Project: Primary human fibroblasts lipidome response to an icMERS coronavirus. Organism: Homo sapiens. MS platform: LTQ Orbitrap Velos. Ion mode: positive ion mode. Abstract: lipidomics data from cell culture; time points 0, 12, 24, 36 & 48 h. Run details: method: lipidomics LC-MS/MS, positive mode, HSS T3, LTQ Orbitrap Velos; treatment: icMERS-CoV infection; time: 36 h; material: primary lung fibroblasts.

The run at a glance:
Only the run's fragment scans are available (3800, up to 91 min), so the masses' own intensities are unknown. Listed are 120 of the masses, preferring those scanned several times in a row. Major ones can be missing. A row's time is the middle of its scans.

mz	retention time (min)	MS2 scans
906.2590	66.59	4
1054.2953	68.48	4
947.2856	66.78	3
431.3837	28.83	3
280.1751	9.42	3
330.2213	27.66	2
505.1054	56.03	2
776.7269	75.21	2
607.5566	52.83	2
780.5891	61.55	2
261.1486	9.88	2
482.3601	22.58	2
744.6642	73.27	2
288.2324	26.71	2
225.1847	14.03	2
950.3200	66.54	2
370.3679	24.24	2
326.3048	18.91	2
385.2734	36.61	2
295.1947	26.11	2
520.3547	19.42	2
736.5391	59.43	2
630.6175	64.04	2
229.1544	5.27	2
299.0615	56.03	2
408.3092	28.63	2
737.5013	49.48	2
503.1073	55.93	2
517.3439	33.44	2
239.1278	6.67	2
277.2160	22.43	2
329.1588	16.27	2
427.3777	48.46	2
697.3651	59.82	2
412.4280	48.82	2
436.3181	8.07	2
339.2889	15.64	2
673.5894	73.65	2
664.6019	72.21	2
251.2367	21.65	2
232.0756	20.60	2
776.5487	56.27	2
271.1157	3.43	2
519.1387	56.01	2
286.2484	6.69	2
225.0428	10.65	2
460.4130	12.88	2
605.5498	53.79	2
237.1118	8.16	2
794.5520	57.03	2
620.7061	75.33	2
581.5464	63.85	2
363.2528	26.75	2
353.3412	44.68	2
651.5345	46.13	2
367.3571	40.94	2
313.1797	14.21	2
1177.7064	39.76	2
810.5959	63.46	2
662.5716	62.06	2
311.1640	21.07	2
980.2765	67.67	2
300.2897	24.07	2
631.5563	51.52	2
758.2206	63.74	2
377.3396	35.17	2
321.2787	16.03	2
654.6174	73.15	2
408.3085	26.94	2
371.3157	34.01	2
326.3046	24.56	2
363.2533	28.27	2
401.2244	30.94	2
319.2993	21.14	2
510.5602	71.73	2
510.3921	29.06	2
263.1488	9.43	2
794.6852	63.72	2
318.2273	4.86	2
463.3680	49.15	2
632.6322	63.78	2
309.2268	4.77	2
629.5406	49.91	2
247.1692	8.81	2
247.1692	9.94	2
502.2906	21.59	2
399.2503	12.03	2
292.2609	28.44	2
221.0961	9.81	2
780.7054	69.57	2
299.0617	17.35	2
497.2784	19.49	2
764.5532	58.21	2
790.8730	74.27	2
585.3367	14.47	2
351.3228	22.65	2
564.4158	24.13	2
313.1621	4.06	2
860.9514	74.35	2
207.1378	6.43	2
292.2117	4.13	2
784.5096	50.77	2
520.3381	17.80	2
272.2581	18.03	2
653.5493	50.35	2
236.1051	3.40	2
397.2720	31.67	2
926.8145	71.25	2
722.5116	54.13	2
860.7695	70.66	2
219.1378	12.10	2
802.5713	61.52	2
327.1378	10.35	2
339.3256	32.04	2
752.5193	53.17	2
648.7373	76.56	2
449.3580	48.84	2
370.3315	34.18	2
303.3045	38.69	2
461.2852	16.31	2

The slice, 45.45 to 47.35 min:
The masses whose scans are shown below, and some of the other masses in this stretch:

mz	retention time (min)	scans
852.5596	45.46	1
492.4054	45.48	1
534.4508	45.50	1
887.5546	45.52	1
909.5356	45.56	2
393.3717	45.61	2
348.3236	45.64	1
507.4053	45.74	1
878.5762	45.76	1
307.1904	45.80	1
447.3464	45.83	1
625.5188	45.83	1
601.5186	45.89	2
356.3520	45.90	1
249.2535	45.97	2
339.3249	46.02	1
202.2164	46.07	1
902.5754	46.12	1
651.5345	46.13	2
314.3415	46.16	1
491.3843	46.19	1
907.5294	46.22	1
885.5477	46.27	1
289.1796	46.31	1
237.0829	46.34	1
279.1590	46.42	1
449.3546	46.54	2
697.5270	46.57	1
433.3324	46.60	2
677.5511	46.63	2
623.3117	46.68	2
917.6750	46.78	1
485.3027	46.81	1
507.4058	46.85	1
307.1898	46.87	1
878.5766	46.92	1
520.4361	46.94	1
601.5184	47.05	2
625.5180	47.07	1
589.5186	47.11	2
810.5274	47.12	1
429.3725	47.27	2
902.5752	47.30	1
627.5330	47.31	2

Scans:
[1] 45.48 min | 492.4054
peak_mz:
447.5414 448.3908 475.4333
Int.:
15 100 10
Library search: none. Tentative formulas, best first: C30H54NO4+, score 0.12.

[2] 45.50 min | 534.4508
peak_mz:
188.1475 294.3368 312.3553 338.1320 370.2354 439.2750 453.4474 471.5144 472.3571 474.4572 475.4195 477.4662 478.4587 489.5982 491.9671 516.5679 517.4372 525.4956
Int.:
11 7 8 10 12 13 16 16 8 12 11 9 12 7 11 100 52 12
Tentative composition C33H60NO4+. Much of the strong signal is not assigned to this ion.

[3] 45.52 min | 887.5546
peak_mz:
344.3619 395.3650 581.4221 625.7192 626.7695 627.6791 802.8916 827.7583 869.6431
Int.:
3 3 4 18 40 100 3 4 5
Tentative composition C47H82O13P+. The selected precursor is its M+2 isotope peak.

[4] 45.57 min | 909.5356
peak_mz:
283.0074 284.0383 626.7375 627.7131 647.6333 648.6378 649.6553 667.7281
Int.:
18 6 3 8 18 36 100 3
Tentative composition C47H81NaO13P+. The selected precursor is its M+2 isotope peak.

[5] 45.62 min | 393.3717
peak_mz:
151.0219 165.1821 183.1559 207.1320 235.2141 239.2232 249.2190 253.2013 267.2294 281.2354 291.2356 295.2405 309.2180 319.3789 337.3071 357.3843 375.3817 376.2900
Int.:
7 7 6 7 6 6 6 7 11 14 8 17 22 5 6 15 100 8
Tentative composition C26H49O2+. This scan alone may not settle the call. Much of the strong signal is not assigned to this ion.

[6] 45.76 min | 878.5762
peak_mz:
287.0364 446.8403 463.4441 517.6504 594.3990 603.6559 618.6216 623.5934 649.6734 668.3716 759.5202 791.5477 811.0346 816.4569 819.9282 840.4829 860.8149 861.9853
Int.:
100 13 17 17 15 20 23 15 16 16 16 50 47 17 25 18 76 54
Tentative composition C45H85NO13P+. Another ion of the same compound would help confirm this.

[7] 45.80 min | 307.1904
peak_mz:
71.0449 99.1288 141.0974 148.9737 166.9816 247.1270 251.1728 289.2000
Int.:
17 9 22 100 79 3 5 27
The ion is C18H27O4+. This scan alone may not settle the call. Much of the strong signal is not assigned to this ion.

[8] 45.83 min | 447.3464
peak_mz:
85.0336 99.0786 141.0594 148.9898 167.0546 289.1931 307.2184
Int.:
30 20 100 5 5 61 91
Tentative composition C28H47O4+. This scan alone may not settle the call. Much of the strong signal is not assigned to this ion.

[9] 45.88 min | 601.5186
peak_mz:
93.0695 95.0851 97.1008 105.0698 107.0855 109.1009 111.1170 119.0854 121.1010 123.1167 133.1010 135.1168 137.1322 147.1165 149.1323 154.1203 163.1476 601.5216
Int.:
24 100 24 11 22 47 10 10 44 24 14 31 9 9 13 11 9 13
Ion C39H69O4+, likely [M+H-H2O]+ of C39H70O5; structure open.
Annotated peaks: 601.5216 = precursor | 163.1476 = C12H19+ | 149.1323 = C11H17+ | 147.1165 = C11H15+ | 137.1322 = C10H17+ | 135.1168 = C10H15+ | 133.1010 = C10H13+ | 123.1167 = C9H15+ | 121.1010 = C9H13+ | 119.0854 = C9H11+ | 111.1170 = C8H15+ | 109.1009 = C8H13+ | 107.0855 = C8H11+ | 105.0698 = C8H9+ | 97.1008 = C7H13+ | 95.0851 = C7H11+ | 93.0695 = C7H9+

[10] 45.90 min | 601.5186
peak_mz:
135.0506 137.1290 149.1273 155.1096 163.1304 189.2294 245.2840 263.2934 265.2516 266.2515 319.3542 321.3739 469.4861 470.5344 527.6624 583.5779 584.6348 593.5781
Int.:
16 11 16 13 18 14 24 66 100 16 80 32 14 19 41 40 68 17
Tentative composition C39H69O4+.

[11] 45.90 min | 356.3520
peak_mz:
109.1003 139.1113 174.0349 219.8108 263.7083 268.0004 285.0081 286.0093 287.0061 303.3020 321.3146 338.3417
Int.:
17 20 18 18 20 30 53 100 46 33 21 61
The ion is C22H46NO2+.

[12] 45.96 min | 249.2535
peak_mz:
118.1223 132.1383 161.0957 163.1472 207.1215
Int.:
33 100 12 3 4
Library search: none. No formula scored well. Fragments with one fitting formula: 132.1383 C7H18NO+, 118.1223 C6H16NO+.

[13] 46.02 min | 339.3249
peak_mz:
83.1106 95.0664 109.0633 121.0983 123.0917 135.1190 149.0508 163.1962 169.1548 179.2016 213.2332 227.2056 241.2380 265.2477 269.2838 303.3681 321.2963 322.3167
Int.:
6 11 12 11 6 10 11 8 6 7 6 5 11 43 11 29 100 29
Tentative composition C22H43O2+. This scan alone may not settle the call. Much of the strong signal is not assigned to this ion.

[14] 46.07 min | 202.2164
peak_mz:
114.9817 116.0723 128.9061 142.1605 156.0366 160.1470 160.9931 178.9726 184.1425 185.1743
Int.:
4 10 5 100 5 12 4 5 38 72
Tentative composition C12H28NO+. Much of the strong signal is not assigned to this ion.

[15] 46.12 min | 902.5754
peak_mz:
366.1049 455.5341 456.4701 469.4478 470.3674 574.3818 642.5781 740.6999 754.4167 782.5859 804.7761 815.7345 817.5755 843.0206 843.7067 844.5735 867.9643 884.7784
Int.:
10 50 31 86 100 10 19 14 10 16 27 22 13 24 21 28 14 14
Tentative composition C47H85NO13P+. Another ion of the same compound would help confirm this.

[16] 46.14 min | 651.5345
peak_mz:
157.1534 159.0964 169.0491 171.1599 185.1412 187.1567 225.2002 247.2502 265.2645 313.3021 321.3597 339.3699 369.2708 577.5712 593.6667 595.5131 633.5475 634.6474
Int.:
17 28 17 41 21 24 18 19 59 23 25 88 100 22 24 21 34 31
The ion is C43H71O4+. This scan alone may not settle the call. Much of the strong signal is not assigned to this ion.

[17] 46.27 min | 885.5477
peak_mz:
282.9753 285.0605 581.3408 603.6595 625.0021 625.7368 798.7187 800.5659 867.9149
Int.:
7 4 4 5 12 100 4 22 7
The ion is C47H82O13P+. Another ion of the same compound would help confirm this. Much of the strong signal is not assigned to this ion.

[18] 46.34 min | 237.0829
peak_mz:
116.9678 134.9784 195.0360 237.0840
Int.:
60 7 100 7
Likely inorganic or metal-containing ion.

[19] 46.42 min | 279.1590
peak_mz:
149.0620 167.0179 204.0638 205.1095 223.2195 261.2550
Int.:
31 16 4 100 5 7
The ion is C16H23O4+. This scan alone may not settle the call. Much of the strong signal is not assigned to this ion.

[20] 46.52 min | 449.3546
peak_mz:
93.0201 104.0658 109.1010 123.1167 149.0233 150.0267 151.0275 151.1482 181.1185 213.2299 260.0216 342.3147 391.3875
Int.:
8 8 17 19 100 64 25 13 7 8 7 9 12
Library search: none. No formula scored well. Fragments with one fitting formula: 151.1482 C11H19+, 123.1167 C9H15+, 109.1010 C8H13+.

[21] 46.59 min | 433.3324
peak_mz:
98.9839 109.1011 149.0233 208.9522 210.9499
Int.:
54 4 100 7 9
Tentative composition C27H45O4+.
Structure candidates for C27H44O4 [M+H]+, most likely first: 2-O-decyl 1-O-nonyl benzene-1,2-dicarboxylate, CCCCCCCCCCOC(=O)c1ccccc1C(=O)OCCCCCCCCC, p=0.16 | not listed, p=0.84
Annotated peaks: 149.0233 = C8H5O3+

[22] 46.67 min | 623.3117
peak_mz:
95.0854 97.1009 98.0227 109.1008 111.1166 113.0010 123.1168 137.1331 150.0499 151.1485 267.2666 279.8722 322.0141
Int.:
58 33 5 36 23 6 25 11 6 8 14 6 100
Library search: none. No formula scored well. Fragments with one fitting formula: 151.1485 C11H19+, 123.1168 C9H15+, 111.1166 C8H15+, 109.1008 C8H13+, 97.1009 C7H13+, 95.0854 C7H11+.

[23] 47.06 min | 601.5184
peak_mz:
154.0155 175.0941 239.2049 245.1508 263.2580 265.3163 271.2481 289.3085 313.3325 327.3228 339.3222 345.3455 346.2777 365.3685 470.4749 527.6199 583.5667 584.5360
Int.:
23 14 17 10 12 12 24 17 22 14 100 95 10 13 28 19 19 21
The ion is C39H69O4+. This scan alone may not settle the call. Much of the strong signal is not assigned to this ion.

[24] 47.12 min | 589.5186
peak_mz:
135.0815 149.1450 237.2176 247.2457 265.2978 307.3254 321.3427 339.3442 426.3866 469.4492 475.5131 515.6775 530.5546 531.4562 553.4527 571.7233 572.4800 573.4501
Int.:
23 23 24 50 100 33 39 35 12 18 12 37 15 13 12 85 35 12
The ion is C38H69O4+. This scan alone may not settle the call.

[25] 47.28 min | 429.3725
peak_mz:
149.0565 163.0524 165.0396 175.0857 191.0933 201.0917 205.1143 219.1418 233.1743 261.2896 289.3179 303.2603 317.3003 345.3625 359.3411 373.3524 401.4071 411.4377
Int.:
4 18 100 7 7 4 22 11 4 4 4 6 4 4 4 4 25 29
The ion is C29H49O2+. This scan alone may not settle the call. Much of the strong signal is not assigned to this ion.

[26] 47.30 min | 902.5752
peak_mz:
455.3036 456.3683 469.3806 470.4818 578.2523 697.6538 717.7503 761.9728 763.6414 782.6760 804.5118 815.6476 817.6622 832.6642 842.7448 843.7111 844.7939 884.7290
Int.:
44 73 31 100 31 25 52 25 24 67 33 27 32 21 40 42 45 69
Tentative composition C47H85NO13P+. Another ion of the same compound would help confirm this.

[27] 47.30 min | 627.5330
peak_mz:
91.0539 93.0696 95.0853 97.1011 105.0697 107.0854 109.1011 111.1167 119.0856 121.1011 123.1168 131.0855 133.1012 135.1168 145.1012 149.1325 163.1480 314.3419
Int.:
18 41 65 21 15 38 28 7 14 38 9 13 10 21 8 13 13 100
Tentative composition C41H71O4+.
Annotated peaks: 163.1480 = C12H19+ | 149.1325 = C11H17+ | 145.1012 = C11H13+ | 135.1168 = C10H15+ | 133.1012 = C10H13+ | 131.0855 = C10H11+ | 123.1168 = C9H15+ | 121.1011 = C9H13+ | 119.0856 = C9H11+ | 111.1167 = C8H15+ | 109.1011 = C8H13+ | 107.0854 = C8H11+ | 105.0697 = C8H9+ | 97.1011 = C7H13+ | 95.0853 = C7H11+ | 93.0696 = C7H9+ | 91.0539 = C7H7+

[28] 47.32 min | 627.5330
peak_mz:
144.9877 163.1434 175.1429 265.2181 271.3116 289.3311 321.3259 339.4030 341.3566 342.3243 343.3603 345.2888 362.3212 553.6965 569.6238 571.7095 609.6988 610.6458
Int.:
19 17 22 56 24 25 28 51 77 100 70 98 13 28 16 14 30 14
Tentative composition C41H71O4+. This scan alone may not settle the call. Much of the strong signal is not assigned to this ion.

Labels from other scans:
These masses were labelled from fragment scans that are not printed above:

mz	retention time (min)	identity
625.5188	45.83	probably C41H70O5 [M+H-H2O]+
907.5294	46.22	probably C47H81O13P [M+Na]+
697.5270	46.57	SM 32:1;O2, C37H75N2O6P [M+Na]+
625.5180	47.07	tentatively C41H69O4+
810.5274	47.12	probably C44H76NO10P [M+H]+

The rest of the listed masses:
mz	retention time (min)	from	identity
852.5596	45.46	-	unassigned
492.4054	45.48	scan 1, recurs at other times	unassigned (perhaps background, or a peak's tail)
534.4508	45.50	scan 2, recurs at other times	tentatively C33H60NO4+ (the spectrum may be mixed) (perhaps background, or a peak's tail)
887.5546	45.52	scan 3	perhaps an isotope peak of C47H82O13P+
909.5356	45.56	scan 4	perhaps an isotope peak of C47H81NaO13P+
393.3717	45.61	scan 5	tentatively C26H49O2+ (the spectrum may be mixed)
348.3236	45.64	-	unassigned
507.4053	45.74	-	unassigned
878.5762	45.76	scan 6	tentatively C45H85NO13P+
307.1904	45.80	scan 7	probably C18H27O4+ (the spectrum may be mixed)
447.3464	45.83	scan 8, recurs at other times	tentatively C28H47O4+ (the spectrum may be mixed) (perhaps background, or a peak's tail)
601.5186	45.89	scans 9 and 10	probably C39H70O5 [M+H-H2O]+
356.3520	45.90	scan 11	probably C22H46NO2+
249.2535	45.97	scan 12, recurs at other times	unassigned (perhaps background, or a peak's tail)
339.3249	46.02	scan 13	tentatively C22H43O2+ (the spectrum may be mixed)
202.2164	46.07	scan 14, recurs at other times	tentatively C12H28NO+ (the spectrum may be mixed) (perhaps background, or a peak's tail)
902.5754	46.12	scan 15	tentatively C47H85NO13P+
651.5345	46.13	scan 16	probably C43H71O4+ (the spectrum may be mixed)
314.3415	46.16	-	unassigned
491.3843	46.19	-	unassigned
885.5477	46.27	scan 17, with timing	probably [M+H]+ of the molecule that gives 907.5294 (C47H81O13P)
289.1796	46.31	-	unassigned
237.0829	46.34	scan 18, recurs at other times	probably an inorganic or metal-containing ion (perhaps background, or a peak's tail)
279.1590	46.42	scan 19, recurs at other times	probably C16H23O4+ (the spectrum may be mixed) (perhaps background, or a peak's tail)
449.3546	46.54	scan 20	unassigned
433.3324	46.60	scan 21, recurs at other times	tentatively C27H45O4+ (perhaps background, or a peak's tail)
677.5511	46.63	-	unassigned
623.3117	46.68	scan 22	unassigned
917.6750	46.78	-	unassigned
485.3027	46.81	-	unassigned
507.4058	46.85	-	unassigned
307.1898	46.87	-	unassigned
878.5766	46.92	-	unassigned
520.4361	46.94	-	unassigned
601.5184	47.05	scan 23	probably C39H69O4+ (the spectrum may be mixed)
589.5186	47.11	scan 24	probably C38H69O4+
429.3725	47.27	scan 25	probably C29H49O2+ (the spectrum may be mixed)
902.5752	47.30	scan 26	tentatively C47H85NO13P+
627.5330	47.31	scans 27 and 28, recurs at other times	tentatively C41H71O4+ (perhaps background, or a peak's tail)

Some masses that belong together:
- At 46.22 min, 2 masses probably come from one molecule, C47H81O13P: 907.5294 [M+Na]+ and 885.5477 [M+H]+.